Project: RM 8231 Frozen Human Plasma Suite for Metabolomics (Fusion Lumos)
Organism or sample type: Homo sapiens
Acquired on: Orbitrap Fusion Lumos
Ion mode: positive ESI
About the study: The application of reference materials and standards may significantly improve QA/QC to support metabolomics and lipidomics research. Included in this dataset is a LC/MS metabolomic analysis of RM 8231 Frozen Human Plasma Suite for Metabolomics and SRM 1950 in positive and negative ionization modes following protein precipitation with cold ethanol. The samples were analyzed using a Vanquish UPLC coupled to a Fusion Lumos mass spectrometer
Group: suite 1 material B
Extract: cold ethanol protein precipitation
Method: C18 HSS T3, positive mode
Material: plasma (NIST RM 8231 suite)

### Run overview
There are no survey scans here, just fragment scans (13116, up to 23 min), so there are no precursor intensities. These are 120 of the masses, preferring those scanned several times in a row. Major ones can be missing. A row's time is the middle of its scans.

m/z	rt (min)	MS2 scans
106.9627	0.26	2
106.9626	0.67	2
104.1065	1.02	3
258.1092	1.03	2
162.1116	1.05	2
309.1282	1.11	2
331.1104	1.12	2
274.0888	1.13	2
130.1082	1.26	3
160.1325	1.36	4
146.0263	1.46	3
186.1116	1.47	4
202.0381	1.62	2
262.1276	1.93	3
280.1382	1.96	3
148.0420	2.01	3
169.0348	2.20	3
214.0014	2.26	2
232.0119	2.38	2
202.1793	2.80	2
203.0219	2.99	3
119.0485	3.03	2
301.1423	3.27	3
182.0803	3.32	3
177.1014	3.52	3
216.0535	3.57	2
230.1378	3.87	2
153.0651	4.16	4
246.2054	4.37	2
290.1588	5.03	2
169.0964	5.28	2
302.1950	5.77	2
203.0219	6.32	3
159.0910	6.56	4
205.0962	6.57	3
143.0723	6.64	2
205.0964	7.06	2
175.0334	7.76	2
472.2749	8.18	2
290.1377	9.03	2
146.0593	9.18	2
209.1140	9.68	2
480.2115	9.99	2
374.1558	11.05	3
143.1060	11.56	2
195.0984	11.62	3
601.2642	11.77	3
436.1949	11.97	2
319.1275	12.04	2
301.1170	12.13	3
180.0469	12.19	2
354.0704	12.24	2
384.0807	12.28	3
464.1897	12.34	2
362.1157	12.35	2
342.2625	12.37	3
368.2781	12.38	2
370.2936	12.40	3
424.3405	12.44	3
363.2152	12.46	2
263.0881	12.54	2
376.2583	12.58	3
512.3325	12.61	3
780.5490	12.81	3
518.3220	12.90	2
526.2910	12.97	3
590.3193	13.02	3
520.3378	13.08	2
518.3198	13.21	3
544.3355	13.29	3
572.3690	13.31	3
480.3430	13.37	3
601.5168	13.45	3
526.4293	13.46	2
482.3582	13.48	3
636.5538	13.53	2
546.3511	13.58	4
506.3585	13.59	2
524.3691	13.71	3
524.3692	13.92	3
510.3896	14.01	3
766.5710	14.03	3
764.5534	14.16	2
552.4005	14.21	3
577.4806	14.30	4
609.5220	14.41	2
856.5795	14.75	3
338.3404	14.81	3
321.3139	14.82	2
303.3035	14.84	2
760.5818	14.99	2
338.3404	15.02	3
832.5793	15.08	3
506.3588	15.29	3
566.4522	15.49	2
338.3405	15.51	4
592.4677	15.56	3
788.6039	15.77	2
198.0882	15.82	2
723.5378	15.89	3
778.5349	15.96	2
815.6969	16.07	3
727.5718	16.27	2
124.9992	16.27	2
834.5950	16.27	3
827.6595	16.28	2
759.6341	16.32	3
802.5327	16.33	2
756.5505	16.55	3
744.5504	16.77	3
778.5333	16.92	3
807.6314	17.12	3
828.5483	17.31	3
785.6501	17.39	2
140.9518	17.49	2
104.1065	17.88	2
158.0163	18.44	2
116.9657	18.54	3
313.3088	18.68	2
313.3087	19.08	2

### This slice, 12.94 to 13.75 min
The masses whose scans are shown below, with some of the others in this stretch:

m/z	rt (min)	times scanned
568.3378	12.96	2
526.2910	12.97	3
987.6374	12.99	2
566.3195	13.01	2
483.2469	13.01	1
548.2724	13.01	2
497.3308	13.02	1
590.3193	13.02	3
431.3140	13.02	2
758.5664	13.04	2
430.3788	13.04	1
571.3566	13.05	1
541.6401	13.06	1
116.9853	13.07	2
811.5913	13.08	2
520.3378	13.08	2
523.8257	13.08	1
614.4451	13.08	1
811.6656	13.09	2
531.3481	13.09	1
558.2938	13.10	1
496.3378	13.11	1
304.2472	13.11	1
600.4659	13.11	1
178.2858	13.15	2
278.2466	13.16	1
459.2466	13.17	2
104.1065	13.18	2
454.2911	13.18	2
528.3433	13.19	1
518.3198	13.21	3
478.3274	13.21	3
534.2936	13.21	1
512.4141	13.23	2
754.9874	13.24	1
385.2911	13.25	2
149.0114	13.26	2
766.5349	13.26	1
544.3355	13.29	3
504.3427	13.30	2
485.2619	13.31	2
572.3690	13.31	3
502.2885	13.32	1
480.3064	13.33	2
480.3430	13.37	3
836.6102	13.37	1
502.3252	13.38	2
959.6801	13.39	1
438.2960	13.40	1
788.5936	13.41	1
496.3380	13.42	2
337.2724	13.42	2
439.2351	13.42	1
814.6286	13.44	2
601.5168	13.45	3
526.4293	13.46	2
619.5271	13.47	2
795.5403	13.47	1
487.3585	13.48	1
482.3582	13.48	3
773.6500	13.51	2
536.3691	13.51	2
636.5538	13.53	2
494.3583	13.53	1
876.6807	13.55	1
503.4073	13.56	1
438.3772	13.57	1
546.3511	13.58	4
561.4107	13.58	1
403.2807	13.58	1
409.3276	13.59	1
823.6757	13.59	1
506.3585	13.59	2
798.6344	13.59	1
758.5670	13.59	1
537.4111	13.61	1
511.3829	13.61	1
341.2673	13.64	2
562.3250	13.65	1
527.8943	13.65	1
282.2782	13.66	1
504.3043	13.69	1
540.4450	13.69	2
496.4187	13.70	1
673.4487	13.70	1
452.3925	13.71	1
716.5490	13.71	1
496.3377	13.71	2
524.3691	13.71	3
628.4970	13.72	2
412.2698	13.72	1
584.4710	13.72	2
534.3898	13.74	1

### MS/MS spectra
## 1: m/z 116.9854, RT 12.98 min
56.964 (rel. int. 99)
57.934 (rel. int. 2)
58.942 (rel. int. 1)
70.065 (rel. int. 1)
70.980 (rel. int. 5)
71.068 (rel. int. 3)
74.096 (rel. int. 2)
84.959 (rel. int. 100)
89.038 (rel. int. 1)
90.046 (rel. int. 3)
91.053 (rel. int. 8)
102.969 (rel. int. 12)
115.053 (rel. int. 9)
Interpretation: Reads as inorganic or metal-containing ion.

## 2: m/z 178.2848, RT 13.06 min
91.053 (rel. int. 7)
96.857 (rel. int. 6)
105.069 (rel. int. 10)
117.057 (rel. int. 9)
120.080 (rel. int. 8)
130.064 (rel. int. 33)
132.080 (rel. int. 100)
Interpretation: Unknown.

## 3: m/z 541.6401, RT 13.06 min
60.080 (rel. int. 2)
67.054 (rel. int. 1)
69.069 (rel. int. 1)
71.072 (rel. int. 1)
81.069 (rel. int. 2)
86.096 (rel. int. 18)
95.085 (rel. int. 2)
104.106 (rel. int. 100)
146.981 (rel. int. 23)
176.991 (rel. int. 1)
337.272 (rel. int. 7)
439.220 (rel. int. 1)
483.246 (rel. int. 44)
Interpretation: Low-mass fragments fit 104.106 C5H14NO+, 86.096 C5H12N+. Commonly read as 104.106 (choline), 86.096 (leucine or isoleucine immonium), though other structures fit.

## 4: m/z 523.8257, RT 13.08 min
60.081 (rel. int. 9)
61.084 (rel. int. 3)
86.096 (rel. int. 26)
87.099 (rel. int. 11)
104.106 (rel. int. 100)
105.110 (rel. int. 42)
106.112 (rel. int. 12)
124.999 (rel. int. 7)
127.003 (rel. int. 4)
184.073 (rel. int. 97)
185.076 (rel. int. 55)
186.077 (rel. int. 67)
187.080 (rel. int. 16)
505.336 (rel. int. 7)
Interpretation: Low-mass fragments fit 104.106 C5H14NO+, 86.096 C5H12N+, 60.081 C3H10N+. Commonly read as 104.106 (choline), though other structures fit.

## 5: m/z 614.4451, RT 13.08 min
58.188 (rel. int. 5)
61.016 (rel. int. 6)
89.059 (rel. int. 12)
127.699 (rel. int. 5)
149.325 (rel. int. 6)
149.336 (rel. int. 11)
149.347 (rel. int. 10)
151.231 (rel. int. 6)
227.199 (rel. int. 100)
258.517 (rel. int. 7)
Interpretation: Tentatively CCCCCCCCCCCC(=O)OCCOCCOCCOCCOCCOCCOCCOCCOCCO or a related isomer (C30H60O11, [M+NH4]+). Likely class: Fatty Acyls.
Assigned peaks:
- 89.059 C4H9O2+
- 227.199 C14H27O2+

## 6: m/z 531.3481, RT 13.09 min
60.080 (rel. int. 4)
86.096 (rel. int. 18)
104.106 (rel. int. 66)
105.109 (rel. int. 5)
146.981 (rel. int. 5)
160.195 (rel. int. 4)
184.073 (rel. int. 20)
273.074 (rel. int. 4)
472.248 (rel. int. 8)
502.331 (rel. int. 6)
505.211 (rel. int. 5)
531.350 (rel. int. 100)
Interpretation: Low-mass fragments fit 104.106 C5H14NO+, 86.096 C5H12N+, 60.080 C3H10N+. Commonly read as 104.106 (choline), though other structures fit.

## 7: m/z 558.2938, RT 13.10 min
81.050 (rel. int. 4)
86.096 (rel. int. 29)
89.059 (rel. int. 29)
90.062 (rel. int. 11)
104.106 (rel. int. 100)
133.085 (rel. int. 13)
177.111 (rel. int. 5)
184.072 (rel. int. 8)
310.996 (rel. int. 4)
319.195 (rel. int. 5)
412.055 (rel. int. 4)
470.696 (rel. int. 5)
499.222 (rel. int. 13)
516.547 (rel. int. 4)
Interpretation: A weak lead: LPC 18:2, C26H50NO7P, [M+K]+.
Assigned peaks:
- 86.096 C5H12N+
- 104.106 C5H14NO+

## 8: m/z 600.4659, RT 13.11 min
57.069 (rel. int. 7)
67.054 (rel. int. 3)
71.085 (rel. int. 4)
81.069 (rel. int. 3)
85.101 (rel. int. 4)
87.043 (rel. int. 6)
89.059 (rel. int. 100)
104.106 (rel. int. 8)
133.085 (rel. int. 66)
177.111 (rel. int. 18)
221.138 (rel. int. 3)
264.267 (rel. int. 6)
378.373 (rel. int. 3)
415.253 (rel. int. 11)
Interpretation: Likely Polidocanol, CCCCCCCCCCCCOCCOCCOCCOCCOCCOCCOCCOCCOCCO or a close isomer (C30H62O10, [M+NH4]+). Likely class: Organooxygen compounds.
Assigned peaks:
- 57.069 C4H9+
- 71.085 C5H11+
- 87.043 C4H7O2+
- 89.059 C4H9O2+
- 133.085 C6H13O3+
- 177.111 C8H17O4+
- 264.267 C18H34N+

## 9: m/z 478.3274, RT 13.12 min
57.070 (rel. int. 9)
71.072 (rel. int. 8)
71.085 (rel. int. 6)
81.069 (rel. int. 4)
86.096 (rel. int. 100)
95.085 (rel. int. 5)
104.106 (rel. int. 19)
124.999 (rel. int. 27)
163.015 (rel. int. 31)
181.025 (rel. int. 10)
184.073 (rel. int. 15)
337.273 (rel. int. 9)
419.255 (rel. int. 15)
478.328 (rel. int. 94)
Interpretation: Likely the lipid LPC 16:0 (C24H50NO7P, [M+H-H2O]+).
Assigned peaks:
- 57.070 C4H9+
- 71.085 C5H11+
- 81.069 C6H9+
- 86.096 C5H12N+
- 95.085 C7H11+
- 104.106 C5H14NO+
- 124.999 C2H6O4P+
- 163.015 C5H8O4P+
- 181.025 C5H10O5P+
- 184.073 C5H15NO4P+
- 478.328 C24H49NO6P+ precursor

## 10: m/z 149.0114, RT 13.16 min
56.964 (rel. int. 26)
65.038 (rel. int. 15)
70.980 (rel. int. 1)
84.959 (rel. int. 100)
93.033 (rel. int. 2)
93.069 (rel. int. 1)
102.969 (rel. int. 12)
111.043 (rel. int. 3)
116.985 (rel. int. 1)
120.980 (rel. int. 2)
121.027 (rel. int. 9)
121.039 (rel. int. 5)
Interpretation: Reads as calcium adduct ion (CaC3H9O4+). This scan alone may not settle the call.

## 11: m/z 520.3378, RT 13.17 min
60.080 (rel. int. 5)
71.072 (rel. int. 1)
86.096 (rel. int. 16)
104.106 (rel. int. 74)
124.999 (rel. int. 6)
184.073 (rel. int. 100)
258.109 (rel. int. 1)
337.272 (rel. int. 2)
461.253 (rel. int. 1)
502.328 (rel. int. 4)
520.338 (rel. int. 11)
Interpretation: Elutes with scan 7, and together they fit one molecule, C26H50NO7P, as [M+K]+ there and [M+H]+ here. lysophosphatidylcholine; LPC 18:2; C26H50NO7P; [M+H]+.
Assigned peaks:
- 60.080 C3H10N+
- 86.096 C5H12N+
- 104.106 C5H14NO+
- 124.999 C2H6O4P+
- 184.073 C5H15NO4P+
- 520.338 C26H51NO7P+ precursor

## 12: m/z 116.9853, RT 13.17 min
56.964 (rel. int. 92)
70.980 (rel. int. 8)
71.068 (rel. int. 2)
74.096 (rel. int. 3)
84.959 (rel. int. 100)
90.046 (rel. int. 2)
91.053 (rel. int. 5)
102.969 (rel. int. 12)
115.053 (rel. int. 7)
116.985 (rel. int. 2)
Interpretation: Reads as inorganic or metal-containing ion.

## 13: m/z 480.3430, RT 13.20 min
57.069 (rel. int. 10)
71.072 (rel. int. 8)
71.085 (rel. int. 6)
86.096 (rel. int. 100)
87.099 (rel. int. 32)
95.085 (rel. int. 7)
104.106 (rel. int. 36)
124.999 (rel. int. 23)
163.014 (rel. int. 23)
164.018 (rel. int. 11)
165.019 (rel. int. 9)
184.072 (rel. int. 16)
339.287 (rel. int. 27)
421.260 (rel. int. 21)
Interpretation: Low-mass fragments fit 104.106 C5H14NO+, 95.085 C7H11+, 86.096 C5H12N+, 71.085 C5H11+, 57.069 C4H9+. Commonly read as 104.106 (choline), though other structures fit.

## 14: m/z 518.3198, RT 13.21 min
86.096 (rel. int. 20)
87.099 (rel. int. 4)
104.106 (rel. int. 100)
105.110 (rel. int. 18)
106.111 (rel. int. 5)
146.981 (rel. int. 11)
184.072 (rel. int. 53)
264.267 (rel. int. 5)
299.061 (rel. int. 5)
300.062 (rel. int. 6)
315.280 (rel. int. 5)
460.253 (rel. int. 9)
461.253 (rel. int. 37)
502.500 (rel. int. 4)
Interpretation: Likely the lipid LPC 16:0 (C24H50NO7P, [M+Na]+).
Assigned peaks:
- 86.096 C5H12N+
- 104.106 C5H14NO+
- 146.981 C2H5NaO4P+
- 264.267 C18H34N+

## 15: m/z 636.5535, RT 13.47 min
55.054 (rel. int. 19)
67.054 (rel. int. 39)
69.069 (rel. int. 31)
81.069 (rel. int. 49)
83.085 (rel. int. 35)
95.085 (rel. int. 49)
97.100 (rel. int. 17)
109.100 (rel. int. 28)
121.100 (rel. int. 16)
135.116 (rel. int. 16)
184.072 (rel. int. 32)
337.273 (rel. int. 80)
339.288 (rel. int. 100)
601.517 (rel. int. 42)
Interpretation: diacylglycerol; DG 18:1_18:2; C39H70O5; [M+NH4]+. Double-bond positions are not determined.
Assigned peaks:
- 55.054 C4H7+
- 67.054 C5H7+
- 69.069 C5H9+
- 81.069 C6H9+
- 83.085 C6H11+
- 95.085 C7H11+
- 97.100 C7H13+
- 109.100 C8H13+
- 121.100 C9H13+
- 135.116 C10H15+
- 601.517 C39H69O4+ (loss of H2O + NH3)

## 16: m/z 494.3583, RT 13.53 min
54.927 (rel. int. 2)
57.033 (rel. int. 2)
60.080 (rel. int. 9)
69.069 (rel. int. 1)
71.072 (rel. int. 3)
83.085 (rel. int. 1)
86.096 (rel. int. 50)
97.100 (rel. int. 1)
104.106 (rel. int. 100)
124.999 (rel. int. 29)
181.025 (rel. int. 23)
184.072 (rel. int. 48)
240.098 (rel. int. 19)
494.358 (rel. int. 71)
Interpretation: Lipid LPC O-17:1 (C25H52NO6P, [M+H]+); chains and positions are not fixed.
Assigned peaks:
- 60.080 C3H10N+
- 86.096 C5H12N+
- 104.106 C5H14NO+
- 124.999 C2H6O4P+
- 181.025 C5H10O5P+
- 184.072 C5H15NO4P+
- 240.098 C8H19NO5P+
- 494.358 C25H53NO6P+ precursor

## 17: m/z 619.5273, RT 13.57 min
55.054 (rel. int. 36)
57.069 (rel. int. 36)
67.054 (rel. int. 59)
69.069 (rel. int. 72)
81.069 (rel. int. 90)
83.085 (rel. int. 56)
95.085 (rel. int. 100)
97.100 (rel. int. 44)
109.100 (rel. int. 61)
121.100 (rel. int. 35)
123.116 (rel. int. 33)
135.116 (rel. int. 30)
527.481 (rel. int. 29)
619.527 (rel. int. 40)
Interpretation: Appears at about the same time as scan 15, and the two masses fit one molecule, C39H70O5, as [M+NH4]+ there and [M+H]+ here. That would make the ion C39H71O5+.
Assigned peaks:
- 55.054 C4H7+
- 57.069 C4H9+
- 67.054 C5H7+
- 69.069 C5H9+
- 81.069 C6H9+
- 83.085 C6H11+
- 95.085 C7H11+
- 97.100 C7H13+
- 109.100 C8H13+
- 121.100 C9H13+
- 123.116 C9H15+
- 135.116 C10H15+
- 619.527 C39H71O5+ precursor

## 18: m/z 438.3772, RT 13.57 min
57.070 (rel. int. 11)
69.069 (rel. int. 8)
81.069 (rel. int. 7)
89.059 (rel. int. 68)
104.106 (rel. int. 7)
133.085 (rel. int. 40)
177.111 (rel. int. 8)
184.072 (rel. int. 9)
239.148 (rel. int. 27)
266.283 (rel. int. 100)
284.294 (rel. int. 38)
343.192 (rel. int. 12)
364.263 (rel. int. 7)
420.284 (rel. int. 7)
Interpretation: C23H52NO6+; most likely C23H48O6 as [M+NH4]+. No structure assigned.

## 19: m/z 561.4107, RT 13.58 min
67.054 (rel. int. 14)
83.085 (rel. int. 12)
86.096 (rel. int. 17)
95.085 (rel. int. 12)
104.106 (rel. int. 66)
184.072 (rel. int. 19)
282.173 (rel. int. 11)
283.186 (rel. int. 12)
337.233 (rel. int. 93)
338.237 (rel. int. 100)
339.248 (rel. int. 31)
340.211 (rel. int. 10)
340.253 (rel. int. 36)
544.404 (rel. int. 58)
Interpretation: Low-mass fragments fit 104.106 C5H14NO+, 95.085 C7H11+, 86.096 C5H12N+, 83.085 C6H11+, 67.054 C5H7+. Commonly read as 104.106 (choline), though other structures fit.

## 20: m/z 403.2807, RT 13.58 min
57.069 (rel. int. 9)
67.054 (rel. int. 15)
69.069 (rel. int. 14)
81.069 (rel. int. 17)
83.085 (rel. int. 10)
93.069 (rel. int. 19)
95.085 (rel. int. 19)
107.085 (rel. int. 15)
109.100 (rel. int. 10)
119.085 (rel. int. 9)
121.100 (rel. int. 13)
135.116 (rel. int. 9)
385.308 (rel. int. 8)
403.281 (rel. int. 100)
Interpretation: Low-mass fragments fit 135.116 C10H15+, 121.100 C9H13+, 119.085 C9H11+, 109.100 C8H13+, 107.085 C8H11+, 95.085 C7H11+, 93.069 C7H9+, 83.085 C6H11+, 81.069 C6H9+, 69.069 C5H9+, 67.054 C5H7+, 57.069 C4H9+.

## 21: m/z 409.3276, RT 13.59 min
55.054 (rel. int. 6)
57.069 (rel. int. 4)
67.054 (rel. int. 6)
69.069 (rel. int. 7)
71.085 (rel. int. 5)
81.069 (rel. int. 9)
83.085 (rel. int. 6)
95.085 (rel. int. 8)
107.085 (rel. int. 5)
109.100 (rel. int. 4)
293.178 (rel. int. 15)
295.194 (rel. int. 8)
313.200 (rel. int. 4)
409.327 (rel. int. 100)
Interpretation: Low-mass fragments fit 109.100 C8H13+, 107.085 C8H11+, 95.085 C7H11+, 83.085 C6H11+, 81.069 C6H9+, 71.085 C5H11+, 69.069 C5H9+, 67.054 C5H7+, 57.069 C4H9+, 55.054 C4H7+.

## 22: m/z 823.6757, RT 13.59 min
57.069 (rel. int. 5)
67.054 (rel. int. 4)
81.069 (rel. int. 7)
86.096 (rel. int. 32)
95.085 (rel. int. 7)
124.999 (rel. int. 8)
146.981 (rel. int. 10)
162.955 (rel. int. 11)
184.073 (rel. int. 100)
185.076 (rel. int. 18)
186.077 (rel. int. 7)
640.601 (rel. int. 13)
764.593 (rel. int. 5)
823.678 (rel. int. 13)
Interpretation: Low-mass fragments fit 95.085 C7H11+, 86.096 C5H12N+, 81.069 C6H9+.

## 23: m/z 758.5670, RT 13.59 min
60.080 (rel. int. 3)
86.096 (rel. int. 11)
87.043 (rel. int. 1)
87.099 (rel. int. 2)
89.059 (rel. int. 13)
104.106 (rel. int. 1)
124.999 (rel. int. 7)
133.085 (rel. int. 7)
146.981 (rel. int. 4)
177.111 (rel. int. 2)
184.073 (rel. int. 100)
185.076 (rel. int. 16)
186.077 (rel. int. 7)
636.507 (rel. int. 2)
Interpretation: A weak lead: PC 34:2, C42H80NO8P, [M+H]+.
Assigned peaks:
- 86.096 C5H12N+
- 124.999 C2H6O4P+
- 184.073 C5H15NO4P+

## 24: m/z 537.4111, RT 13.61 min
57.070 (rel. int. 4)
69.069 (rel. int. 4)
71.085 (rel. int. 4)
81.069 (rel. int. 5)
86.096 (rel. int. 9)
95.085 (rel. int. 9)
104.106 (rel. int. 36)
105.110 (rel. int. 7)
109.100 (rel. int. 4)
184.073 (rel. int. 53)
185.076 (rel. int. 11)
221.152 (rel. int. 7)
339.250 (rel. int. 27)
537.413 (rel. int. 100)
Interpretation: Low-mass fragments fit 109.100 C8H13+, 104.106 C5H14NO+, 95.085 C7H11+, 86.096 C5H12N+, 81.069 C6H9+, 71.085 C5H11+, 69.069 C5H9+, 57.070 C4H9+. Commonly read as 104.106 (choline), though other structures fit.

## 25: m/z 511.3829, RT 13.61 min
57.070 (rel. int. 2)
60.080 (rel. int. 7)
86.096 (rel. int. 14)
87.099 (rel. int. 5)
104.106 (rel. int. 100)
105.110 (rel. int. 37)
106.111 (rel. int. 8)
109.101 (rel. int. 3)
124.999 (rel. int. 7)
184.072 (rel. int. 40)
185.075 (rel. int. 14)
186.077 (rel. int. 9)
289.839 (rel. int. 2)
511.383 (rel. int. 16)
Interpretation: Appears at about the same time as scan 16, and the two masses fit one molecule, C25H52NO6P, as [M+H]+ there and [M+NH4]+ here. Going by this scan only: Low-mass fragments fit 104.106 C5H14NO+, 86.096 C5H12N+, 60.080 C3H10N+. Commonly read as 104.106 (choline), though other structures fit.

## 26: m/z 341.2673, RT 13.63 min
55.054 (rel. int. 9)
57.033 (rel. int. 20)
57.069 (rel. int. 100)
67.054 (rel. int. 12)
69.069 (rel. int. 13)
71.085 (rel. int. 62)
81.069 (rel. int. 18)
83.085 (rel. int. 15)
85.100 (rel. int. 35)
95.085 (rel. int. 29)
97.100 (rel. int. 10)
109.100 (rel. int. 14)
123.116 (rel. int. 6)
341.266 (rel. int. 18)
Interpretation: Best ion formula, uncertain: C20H37O4+. The call may need more than this one scan.
Assigned peaks:
- 55.054 C4H7+
- 57.033 C3H5O+
- 57.069 C4H9+
- 67.054 C5H7+
- 69.069 C5H9+
- 71.085 C5H11+
- 81.069 C6H9+
- 83.085 C6H11+
- 85.100 C6H13+
- 95.085 C7H11+
- 97.100 C7H13+
- 109.100 C8H13+
- 123.116 C9H15+
- 341.266 C20H37O4+ precursor

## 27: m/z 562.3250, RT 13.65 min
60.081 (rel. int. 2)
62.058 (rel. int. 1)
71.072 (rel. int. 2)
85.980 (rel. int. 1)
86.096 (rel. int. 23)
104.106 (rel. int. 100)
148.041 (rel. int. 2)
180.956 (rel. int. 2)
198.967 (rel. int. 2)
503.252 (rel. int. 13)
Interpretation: A weak lead: LPC 18:0, C26H54NO7P, [M+K]+.
Assigned peaks:
- 86.096 C5H12N+
- 104.106 C5H14NO+

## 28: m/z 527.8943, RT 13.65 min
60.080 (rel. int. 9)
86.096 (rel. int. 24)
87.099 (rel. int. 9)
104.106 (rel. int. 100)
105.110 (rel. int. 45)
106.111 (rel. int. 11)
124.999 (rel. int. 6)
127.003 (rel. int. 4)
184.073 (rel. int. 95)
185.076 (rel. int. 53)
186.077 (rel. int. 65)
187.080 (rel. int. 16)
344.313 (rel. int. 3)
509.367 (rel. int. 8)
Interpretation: Low-mass fragments fit 104.106 C5H14NO+, 86.096 C5H12N+, 60.080 C3H10N+. Commonly read as 104.106 (choline), though other structures fit.

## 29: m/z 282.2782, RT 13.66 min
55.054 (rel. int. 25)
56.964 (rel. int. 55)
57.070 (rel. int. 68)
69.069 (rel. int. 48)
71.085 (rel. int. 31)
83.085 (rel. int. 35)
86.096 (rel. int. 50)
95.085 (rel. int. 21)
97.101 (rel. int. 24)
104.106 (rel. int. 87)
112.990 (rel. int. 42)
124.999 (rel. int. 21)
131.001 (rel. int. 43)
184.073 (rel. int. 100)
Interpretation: Low-mass fragments fit 104.106 C5H14NO+, 97.101 C7H13+, 95.085 C7H11+, 86.096 C5H12N+, 83.085 C6H11+, 71.085 C5H11+, 69.069 C5H9+, 57.070 C4H9+, 55.054 C4H7+. Commonly read as 104.106 (choline), though other structures fit.

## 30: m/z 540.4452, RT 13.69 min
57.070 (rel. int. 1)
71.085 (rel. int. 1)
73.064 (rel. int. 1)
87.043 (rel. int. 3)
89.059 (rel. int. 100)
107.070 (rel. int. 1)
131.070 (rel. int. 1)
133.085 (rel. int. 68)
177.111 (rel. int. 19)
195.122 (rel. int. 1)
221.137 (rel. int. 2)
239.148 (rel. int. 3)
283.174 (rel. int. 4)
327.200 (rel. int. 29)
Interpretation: Tentatively CCCCCCCCCCCCCCOCCOCCOCCOCCOCCOCCOCCO or a related isomer (C28H58O8, [M+NH4]+). Likely class: Organooxygen compounds.
Assigned peaks:
- 327.200 C14H31O8+

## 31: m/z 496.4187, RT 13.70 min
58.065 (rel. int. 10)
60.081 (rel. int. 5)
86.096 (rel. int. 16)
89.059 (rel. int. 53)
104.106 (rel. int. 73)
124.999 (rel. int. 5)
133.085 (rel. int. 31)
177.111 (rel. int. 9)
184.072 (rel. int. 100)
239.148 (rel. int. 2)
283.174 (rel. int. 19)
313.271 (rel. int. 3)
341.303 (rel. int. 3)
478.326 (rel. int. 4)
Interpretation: Low-mass fragments fit 133.085 C6H13O3+, 104.106 C5H14NO+, 89.059 C4H9O2+, 86.096 C5H12N+, 58.065 C3H8N+. Commonly read as 133.085 (polyethylene glycol unit), 104.106 (choline), 89.059 (polyethylene glycol unit), though other structures fit.

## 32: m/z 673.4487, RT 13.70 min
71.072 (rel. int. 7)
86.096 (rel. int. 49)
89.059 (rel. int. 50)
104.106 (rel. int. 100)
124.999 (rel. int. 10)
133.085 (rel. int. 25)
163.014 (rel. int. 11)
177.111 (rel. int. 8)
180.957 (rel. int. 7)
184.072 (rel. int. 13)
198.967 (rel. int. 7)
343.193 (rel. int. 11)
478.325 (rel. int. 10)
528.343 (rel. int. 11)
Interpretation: Low-mass fragments fit 133.085 C6H13O3+, 104.106 C5H14NO+, 89.059 C4H9O2+, 86.096 C5H12N+. Commonly read as 133.085 (polyethylene glycol unit), 104.106 (choline), 89.059 (polyethylene glycol unit), though other structures fit.

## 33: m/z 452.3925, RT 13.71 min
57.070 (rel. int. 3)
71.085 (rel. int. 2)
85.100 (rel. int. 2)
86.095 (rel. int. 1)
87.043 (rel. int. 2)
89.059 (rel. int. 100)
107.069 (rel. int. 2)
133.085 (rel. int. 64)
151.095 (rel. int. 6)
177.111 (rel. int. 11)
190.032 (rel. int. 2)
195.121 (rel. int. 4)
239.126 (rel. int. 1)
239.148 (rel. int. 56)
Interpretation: Likely CCCCCCCCCCCCCCOCCOCCOCCOCCOCCO or a close isomer (C24H50O6, [M+NH4]+). Likely class: Organooxygen compounds.
Assigned peaks:
- 151.095 C6H15O4+
- 239.148 C10H23O6+

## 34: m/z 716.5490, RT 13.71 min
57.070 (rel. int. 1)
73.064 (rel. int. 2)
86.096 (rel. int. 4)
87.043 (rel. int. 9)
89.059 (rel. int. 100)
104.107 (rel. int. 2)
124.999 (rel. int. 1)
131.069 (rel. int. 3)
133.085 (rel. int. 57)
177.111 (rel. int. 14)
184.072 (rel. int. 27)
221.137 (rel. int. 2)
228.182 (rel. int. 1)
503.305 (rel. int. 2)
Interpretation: Tentatively CCCCCCCCCCCCCCOCCOCCOCCOCCOCCOCCOCCOCCOCCOCCOCCO or a related isomer (C36H74O12, [M+NH4]+). Likely class: Organooxygen compounds.
Assigned peaks:
- 87.043 C4H7O2+
- 89.059 C4H9O2+
- 133.085 C6H13O3+
- 177.111 C8H17O4+

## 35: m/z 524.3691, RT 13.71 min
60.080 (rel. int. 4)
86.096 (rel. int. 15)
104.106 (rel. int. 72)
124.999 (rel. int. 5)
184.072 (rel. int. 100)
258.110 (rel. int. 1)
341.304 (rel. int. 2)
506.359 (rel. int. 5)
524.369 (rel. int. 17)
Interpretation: Appears at about the same time as scan 27, and together they fit one molecule, C26H54NO7P, as [M+K]+ there and [M+H]+ here. Lipid: LPC 18:0 (C26H54NO7P, [M+H]+). The spectrum gives chain length, not branching or attachment site.
Assigned peaks:
- 60.080 C3H10N+
- 86.096 C5H12N+
- 104.106 C5H14NO+
- 124.999 C2H6O4P+
- 184.072 C5H15NO4P+
- 524.369 C26H55NO7P+ precursor

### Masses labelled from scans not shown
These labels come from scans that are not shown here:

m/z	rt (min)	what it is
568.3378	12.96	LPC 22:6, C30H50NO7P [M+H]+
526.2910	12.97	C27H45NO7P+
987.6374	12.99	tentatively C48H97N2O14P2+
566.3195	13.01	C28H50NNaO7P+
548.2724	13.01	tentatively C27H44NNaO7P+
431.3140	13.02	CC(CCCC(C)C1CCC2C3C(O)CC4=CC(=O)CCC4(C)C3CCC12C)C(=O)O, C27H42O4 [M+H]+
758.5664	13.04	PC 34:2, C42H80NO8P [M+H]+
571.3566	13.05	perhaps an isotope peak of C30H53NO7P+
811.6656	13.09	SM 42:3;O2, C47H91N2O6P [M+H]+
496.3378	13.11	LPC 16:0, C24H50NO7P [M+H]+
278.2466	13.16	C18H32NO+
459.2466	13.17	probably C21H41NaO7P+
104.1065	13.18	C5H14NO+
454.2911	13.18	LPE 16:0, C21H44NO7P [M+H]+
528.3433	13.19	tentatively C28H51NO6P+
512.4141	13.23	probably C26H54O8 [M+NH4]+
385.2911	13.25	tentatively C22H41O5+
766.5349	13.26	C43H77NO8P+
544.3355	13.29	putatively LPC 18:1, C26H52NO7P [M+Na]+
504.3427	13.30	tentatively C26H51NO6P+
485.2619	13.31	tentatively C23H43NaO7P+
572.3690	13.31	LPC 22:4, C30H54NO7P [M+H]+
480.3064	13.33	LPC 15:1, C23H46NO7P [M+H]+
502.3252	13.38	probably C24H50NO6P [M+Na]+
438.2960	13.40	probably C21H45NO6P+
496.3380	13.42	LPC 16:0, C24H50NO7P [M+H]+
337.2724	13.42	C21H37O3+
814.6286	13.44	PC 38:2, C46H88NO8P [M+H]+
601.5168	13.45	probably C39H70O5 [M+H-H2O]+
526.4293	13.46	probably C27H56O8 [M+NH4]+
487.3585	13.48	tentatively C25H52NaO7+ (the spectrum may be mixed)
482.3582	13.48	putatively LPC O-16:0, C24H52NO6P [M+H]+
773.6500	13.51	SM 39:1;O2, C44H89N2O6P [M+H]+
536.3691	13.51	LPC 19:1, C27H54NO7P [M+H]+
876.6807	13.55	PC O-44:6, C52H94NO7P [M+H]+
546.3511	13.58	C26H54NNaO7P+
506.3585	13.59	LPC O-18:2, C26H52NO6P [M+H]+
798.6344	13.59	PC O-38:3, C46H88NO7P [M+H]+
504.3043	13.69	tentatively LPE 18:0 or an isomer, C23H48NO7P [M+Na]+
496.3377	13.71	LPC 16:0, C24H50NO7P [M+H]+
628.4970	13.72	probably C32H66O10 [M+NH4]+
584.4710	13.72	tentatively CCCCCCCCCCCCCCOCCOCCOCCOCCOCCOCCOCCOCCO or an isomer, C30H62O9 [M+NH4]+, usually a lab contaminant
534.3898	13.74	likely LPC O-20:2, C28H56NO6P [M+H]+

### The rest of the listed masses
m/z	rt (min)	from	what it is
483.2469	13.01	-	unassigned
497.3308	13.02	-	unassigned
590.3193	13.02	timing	probably [M+Na]+ of the molecule that gives 568.3378 (LPC 22:6)
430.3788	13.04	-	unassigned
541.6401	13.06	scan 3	unassigned
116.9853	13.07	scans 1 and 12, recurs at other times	probably an inorganic or metal-containing ion (perhaps background, or a peak's tail)
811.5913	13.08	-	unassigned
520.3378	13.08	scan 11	LPC 18:2, C26H50NO7P [M+H]+
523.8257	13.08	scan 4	unassigned
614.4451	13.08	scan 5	tentatively CCCCCCCCCCCC(=O)OCCOCCOCCOCCOCCOCCOCCOCCOCCO or an isomer, C30H60O11 [M+NH4]+, usually a lab contaminant
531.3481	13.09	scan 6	unassigned
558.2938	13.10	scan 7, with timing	probably [M+K]+ of the molecule that gives 520.3378 (LPC 18:2)
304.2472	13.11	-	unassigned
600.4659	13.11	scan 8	likely Polidocanol or an isomer, C30H62O10 [M+NH4]+, usually a lab contaminant
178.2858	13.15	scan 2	unassigned
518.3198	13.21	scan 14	likely LPC 16:0, C24H50NO7P [M+Na]+
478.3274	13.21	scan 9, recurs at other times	likely LPC 16:0, C24H50NO7P [M+H-H2O]+ (perhaps background, or a peak's tail)
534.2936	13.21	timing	probably [M+K]+ of the molecule that gives 518.3198 (likely LPC 16:0)
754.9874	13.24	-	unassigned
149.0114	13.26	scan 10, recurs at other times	probably a calcium adduct ion (perhaps background, or a peak's tail)
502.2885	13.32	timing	probably [M+Na]+ of the molecule that gives 480.3064 (LPC 15:1)
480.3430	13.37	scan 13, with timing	probably [M+H]+ of the molecule that gives 502.3252 (C24H50NO6P)
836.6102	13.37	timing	probably [M+Na]+ of the molecule that gives 814.6286 (PC 38:2)
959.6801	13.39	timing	probably [2M+H]+ of the molecule that gives 502.3252 (C24H50NO6P)
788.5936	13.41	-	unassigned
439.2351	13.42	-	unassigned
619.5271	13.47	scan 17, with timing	probably [M+H]+ of the molecule that gives 636.5538 (DG 18:1_18:2)
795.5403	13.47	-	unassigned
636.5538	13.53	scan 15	DG 18:1_18:2, C39H70O5 [M+NH4]+
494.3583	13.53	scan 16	LPC O-17:1, C25H52NO6P [M+H]+
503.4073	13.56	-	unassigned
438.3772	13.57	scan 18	probably C23H48O6 [M+NH4]+
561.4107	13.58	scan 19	unassigned
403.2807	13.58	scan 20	unassigned
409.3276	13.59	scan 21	unassigned
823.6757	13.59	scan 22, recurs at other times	unassigned (perhaps background, or a peak's tail)
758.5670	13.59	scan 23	tentatively PC 34:2, C42H80NO8P [M+H]+
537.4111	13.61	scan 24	unassigned
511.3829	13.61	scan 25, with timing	probably [M+NH4]+ of the molecule that gives 494.3583 (LPC O-17:1)
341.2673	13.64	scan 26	tentatively C20H37O4+
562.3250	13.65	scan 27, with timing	probably [M+K]+ of the molecule that gives 524.3691 (LPC 18:0)
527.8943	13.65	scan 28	unassigned
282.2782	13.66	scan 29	unassigned
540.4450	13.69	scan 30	tentatively CCCCCCCCCCCCCCOCCOCCOCCOCCOCCOCCOCCO or an isomer, C28H58O8 [M+NH4]+, usually a lab contaminant
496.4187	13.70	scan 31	unassigned
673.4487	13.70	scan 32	unassigned
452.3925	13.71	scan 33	likely CCCCCCCCCCCCCCOCCOCCOCCOCCOCCO or an isomer, C24H50O6 [M+NH4]+, usually a lab contaminant
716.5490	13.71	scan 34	tentatively CCCCCCCCCCCCCCOCCOCCOCCOCCOCCOCCOCCOCCOCCOCCOCCO or an isomer, C36H74O12 [M+NH4]+, usually a lab contaminant
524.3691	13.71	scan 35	LPC 18:0, C26H54NO7P [M+H]+
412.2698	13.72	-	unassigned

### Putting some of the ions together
- At 12.96 min, 2 masses probably come from one molecule, LPC 22:6 (C30H50NO7P): 568.3378 [M+H]+ and 590.3193 [M+Na]+.
- At 13.08 min, 2 masses probably come from one molecule, LPC 18:2 (C26H50NO7P): 520.3378 [M+H]+ and 558.2938 [M+K]+.
- At 13.21 min, 2 masses probably come from one molecule, likely LPC 16:0 (C24H50NO7P): 518.3198 [M+Na]+ and 534.2936 [M+K]+.
- At 13.33 min, 2 masses probably come from one molecule, LPC 15:1 (C23H46NO7P): 480.3064 [M+H]+ and 502.2885 [M+Na]+.
- At 13.38 min, 3 masses probably come from one molecule, C24H50NO6P: 502.3252 [M+Na]+, 480.3430 [M+H]+ and 959.6801 [2M+H]+.
- At 13.44 min, 2 masses probably come from one molecule, PC 38:2 (C46H88NO8P): 814.6286 [M+H]+ and 836.6102 [M+Na]+.
- At 13.53 min, 2 masses probably come from one molecule, DG 18:1_18:2 (C39H70O5): 636.5538 [M+NH4]+ and 619.5271 [M+H]+.
- At 13.53 min, 2 masses probably come from one molecule, LPC O-17:1 (C25H52NO6P): 494.3583 [M+H]+ and 511.3829 [M+NH4]+.
- At 13.71 min, 2 masses probably come from one molecule, LPC 18:0 (C26H54NO7P): 524.3691 [M+H]+ and 562.3250 [M+K]+.